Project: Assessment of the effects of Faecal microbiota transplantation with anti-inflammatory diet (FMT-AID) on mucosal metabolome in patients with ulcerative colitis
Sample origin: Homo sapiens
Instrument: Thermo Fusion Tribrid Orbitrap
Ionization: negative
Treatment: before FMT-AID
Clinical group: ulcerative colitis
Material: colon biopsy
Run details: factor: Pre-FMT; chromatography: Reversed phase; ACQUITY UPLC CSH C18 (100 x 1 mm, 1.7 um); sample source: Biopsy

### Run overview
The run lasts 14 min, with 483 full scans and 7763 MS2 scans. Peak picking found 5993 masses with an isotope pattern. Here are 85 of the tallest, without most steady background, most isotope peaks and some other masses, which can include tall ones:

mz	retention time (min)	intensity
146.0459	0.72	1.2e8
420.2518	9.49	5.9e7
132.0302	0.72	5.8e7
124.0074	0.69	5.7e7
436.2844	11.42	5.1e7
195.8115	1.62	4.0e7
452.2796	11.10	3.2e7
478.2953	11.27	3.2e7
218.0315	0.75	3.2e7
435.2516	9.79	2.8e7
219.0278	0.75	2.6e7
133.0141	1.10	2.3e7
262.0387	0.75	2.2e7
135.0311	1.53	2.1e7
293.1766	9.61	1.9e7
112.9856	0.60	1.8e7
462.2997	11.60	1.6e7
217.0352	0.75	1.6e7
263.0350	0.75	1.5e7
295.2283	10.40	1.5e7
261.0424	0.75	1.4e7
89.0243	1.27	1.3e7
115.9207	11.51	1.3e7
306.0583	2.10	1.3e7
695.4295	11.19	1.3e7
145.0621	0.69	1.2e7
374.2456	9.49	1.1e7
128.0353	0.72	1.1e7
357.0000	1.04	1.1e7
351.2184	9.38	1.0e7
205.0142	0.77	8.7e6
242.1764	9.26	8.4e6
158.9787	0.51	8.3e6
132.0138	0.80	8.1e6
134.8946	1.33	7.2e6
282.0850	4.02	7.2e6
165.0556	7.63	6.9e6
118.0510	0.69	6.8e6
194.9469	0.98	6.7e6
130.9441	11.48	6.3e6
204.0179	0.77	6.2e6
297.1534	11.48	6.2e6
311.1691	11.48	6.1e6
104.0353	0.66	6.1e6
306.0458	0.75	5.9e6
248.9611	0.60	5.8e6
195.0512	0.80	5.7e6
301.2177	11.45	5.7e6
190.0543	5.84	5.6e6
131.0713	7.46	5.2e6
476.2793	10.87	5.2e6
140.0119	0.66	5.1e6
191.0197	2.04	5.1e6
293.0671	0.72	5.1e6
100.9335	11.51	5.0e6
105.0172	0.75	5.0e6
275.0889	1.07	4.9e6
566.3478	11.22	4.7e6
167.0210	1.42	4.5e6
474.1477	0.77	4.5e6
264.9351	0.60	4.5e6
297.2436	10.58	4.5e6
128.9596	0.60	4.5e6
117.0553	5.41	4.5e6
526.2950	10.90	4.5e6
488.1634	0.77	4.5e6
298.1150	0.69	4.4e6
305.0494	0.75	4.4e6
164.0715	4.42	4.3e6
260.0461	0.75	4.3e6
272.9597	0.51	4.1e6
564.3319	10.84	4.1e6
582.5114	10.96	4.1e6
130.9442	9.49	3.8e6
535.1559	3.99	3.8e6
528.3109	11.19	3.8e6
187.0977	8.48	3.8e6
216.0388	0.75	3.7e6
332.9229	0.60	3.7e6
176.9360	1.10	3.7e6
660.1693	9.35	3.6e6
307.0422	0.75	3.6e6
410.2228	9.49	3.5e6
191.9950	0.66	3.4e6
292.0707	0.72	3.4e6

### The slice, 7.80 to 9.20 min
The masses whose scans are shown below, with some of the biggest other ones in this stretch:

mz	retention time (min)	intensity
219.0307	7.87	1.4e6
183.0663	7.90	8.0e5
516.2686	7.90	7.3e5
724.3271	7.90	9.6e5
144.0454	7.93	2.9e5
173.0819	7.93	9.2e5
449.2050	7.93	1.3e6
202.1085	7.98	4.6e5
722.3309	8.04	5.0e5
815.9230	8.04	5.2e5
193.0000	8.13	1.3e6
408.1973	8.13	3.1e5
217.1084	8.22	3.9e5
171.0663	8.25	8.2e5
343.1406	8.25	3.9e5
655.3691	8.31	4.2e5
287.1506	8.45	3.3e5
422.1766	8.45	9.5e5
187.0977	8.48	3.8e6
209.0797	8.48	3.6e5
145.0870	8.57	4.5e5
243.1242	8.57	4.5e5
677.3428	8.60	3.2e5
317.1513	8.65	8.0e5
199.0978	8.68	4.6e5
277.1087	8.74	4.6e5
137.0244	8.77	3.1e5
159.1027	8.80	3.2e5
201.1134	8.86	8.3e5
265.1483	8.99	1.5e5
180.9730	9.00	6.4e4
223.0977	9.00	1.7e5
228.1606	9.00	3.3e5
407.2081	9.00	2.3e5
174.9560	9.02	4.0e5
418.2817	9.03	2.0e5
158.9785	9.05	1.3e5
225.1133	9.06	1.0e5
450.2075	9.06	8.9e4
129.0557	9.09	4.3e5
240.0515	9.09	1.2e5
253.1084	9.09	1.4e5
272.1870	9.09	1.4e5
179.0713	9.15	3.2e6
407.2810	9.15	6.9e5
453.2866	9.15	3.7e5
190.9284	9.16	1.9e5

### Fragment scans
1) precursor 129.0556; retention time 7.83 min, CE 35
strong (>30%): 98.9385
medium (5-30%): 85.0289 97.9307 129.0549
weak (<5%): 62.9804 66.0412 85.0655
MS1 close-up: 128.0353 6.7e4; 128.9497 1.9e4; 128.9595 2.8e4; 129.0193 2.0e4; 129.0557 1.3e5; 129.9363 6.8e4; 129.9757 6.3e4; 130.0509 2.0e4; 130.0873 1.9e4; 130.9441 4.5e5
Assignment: Tentative composition C6H9O3-. May be an in-source fragment. Some main peaks are unassigned, so the spectrum may be mixed.

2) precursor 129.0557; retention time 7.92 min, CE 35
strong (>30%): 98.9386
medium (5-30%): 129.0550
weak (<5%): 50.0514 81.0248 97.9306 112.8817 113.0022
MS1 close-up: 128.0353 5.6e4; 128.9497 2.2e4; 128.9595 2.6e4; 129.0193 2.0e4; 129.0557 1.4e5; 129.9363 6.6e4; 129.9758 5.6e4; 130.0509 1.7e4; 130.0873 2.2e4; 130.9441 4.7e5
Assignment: Tentative composition C6H9O3-. Some main peaks are unassigned, so the spectrum may be mixed.

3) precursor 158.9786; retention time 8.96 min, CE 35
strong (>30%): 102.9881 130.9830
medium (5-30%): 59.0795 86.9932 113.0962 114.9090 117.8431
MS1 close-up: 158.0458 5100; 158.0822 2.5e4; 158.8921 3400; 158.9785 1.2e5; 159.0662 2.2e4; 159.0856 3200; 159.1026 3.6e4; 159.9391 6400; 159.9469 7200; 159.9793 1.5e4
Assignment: Reads as magnesium adduct ion (MgC3H3O6-). This scan alone may not settle the call. Estimated probability 0.84.

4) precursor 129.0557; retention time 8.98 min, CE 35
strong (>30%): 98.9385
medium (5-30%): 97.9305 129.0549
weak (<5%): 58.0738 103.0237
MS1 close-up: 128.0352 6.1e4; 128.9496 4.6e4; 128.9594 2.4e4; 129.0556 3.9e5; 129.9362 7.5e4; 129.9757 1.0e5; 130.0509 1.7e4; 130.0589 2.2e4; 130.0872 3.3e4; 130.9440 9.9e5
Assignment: Tentative composition C6H9O3-. Some main peaks are unassigned, so the spectrum may be mixed.

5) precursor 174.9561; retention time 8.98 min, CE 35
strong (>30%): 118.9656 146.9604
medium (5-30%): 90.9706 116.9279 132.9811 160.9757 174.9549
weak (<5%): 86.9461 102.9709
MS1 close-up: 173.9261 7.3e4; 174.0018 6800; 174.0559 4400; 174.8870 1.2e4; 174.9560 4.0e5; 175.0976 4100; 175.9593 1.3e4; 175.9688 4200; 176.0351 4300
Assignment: Reads as calcium adduct ion (CaC3H3O6-). Estimated probability 0.89.

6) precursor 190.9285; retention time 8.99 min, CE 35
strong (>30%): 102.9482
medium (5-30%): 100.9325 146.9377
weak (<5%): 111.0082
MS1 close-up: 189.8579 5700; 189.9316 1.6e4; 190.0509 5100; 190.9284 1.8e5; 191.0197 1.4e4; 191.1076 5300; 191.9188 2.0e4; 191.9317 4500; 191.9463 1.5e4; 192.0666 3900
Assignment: Likely inorganic or metal-containing ion. Estimated probability 0.80.

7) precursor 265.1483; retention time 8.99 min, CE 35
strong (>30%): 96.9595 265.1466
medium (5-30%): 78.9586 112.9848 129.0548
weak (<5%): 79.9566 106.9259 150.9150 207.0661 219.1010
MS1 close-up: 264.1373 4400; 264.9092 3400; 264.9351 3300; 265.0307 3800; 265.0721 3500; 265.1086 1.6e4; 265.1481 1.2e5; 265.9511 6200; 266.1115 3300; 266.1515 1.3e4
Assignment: Ion C12H25O4S-, likely [M-H]- of C12H26O4S; structure open. This scan alone may not settle the call. Estimated probability 0.83.
Candidates for C12H26O4S [M-H]-, with the chance of each: Dodecyl sulfate, CCCCCCCCCCCCOS(=O)(=O)O 0.29 | dodecan-5-yl hydrogen sulfate, CCCCCCCC(CCCC)OS(=O)(=O)O 0.06 | 7-methylundecyl hydrogen sulfate, CCCCC(C)CCCCCCOS(=O)(=O)O 0.04 | dodecan-4-yl hydrogen sulfate, CCCCCCCCC(CCC)OS(=O)(=O)O 0.04 | 5-methylundecyl hydrogen sulfate, CCCCCCC(C)CCCCOS(=O)(=O)O 0.04 | other 0.53

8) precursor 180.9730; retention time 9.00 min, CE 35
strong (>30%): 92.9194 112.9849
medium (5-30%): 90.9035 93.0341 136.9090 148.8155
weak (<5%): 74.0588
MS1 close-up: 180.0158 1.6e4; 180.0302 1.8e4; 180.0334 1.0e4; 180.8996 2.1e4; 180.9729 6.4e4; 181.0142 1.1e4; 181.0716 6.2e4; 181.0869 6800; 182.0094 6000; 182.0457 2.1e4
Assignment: Likely inorganic or metal-containing ion. Estimated probability 0.80. The spectrum may be mixed.

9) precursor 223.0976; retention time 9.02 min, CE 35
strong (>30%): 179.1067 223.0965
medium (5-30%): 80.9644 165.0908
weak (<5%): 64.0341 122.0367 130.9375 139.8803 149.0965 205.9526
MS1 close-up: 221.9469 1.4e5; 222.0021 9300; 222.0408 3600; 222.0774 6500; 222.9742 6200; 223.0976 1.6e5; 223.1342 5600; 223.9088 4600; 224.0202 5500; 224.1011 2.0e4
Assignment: Assigned ions: 179.1067 C11H15O2-, 165.0908 C10H13O2-, 149.0965 C10H13O-. Ion C12H15O4-, likely [M-H]- of C12H16O4; structure open. Estimated probability 0.99.
Candidates for C12H16O4 [M-H]-, with the chance of each: Olivetolcarboxylic acid, CCCCCc1cc(O)cc(O)c1C(=O)O 0.47 | 2,3-dihydroxy-6-pentylbenzoic acid, CCCCCc1ccc(O)c(O)c1C(=O)O 0.04 | other 0.49

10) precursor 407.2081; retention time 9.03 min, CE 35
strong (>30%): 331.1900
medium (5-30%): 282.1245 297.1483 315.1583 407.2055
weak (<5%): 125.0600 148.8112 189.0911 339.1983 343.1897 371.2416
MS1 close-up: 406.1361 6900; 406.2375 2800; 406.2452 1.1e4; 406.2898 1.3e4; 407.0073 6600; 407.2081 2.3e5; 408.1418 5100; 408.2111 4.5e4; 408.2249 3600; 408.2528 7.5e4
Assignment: [M+HCOO]-, C21H30O5, CC12CCC(=O)C=C1CCC1C2C(O)CC2(C)C1CCC2(O)C(=O)CO, Hydrocortisone [level 2]

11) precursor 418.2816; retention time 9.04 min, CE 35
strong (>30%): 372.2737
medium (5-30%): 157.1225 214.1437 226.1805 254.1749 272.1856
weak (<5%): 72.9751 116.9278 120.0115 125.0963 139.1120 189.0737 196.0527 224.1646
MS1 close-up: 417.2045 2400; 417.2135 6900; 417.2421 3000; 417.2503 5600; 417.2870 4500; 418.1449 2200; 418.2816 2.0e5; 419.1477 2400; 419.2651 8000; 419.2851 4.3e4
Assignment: Fragments: 372.2737 C20H38NO5-, 272.1856 C14H26NO4-, 214.1437 C11H20NO3-. Tentative composition C21H40NO7-. Estimated probability 0.53.

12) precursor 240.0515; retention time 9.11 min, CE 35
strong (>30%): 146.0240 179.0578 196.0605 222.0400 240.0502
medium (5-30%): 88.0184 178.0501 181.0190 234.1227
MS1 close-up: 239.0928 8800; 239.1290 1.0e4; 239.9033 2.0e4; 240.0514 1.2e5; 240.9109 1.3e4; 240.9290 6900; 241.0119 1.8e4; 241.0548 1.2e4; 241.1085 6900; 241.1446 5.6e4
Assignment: The ion is C10H10NO6-. Estimated probability 0.99.

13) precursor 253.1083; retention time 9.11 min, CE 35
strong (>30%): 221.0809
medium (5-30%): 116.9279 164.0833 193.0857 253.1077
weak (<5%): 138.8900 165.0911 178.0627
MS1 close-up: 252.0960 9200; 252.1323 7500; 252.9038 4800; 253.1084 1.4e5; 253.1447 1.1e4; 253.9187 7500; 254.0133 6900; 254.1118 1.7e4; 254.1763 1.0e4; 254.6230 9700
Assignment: Peaks explained: 221.0809 C12H13O4-, 193.0857 C11H13O3-. The ion is C13H17O5-. Estimated probability 0.99.

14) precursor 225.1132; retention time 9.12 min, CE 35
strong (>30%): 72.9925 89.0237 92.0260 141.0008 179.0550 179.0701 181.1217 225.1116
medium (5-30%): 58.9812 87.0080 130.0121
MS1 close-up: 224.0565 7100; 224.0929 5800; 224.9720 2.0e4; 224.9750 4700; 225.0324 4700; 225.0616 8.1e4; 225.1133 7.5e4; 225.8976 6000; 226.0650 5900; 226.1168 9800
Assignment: Tentative composition C12H17O4-. Estimated probability 0.75. The spectrum may be mixed.
Candidates for C11H16O2 [M+HCOO]-, with the chance of each: Dihydroactinidiolide, CC1(C)CCCC2(C)OC(=O)C=C12 0.20 | other 0.80

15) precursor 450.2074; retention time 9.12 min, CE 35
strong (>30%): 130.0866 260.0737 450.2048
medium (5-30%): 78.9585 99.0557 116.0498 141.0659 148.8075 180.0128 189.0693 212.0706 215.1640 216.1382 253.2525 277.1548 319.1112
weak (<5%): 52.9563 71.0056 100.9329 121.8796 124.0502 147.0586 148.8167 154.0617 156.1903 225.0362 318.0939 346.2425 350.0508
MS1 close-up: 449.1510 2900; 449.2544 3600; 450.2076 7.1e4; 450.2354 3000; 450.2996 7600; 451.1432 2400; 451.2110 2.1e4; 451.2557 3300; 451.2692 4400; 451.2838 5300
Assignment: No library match. Tentative formulas, best first: C22H32N3O5S- 0.35.

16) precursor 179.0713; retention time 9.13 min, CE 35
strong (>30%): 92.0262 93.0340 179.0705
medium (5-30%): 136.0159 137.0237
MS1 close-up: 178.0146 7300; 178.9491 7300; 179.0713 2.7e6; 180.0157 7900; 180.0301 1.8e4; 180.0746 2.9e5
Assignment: Neutral formula C10H12O3 ([M-H]-); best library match Propylparaben, SMILES CCCOC(=O)c1ccc(O)cc1.

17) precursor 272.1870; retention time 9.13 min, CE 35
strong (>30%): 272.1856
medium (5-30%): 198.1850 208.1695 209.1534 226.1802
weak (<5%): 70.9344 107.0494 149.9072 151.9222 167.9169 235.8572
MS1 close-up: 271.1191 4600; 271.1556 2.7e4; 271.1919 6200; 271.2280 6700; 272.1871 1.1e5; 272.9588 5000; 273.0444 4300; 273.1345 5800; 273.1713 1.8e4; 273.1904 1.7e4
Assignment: The ion is C14H26NO4-. Estimated probability 0.99.

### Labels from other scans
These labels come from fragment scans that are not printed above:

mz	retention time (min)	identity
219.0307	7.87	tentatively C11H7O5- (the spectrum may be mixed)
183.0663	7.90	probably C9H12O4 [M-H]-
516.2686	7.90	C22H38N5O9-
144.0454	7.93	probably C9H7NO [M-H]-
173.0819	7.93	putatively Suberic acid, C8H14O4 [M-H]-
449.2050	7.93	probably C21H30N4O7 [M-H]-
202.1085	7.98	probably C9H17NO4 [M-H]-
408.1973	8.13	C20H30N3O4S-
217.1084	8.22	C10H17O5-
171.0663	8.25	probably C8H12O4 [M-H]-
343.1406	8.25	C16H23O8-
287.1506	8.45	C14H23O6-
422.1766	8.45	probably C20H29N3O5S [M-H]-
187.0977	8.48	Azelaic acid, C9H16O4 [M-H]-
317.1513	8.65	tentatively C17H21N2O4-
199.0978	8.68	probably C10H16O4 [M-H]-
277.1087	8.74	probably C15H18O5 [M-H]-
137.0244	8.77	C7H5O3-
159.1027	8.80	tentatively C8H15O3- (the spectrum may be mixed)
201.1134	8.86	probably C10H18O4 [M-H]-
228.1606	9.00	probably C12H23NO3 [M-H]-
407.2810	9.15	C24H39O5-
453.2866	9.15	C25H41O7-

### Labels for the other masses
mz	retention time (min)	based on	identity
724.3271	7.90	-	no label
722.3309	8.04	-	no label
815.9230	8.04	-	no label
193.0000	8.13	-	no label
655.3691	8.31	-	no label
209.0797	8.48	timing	probably [M+Na-2H]- of the molecule that gives 187.0977 (Azelaic acid)
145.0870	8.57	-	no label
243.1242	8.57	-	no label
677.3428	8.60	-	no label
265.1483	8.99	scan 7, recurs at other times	probably C12H26O4S [M-H]- (perhaps background, or a peak's tail)
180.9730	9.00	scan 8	probably an inorganic or metal-containing ion
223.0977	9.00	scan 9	probably C12H16O4 [M-H]-
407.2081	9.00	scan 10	putatively Hydrocortisone, C21H30O5 [M+HCOO]-
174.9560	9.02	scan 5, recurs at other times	probably a calcium adduct ion (perhaps background, or a peak's tail)
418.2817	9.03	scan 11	tentatively C21H40NO7-
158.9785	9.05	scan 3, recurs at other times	probably a magnesium adduct ion (perhaps background, or a peak's tail)
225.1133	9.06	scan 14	tentatively C12H17O4- (the spectrum may be mixed)
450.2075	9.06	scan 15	no label
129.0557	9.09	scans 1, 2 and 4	tentatively C6H9O3- (the spectrum may be mixed)
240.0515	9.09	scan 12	C10H10NO6-
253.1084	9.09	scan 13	C13H17O5-
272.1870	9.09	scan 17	C14H26NO4-
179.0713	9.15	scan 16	putatively Propylparaben, C10H12O3 [M-H]-
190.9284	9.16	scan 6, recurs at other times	probably an inorganic or metal-containing ion (perhaps background, or a peak's tail)

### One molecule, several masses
- At 8.48 min, 2 masses probably come from one molecule, Azelaic acid (C9H16O4): 187.0977 [M-H]- and 209.0797 [M+Na-2H]-.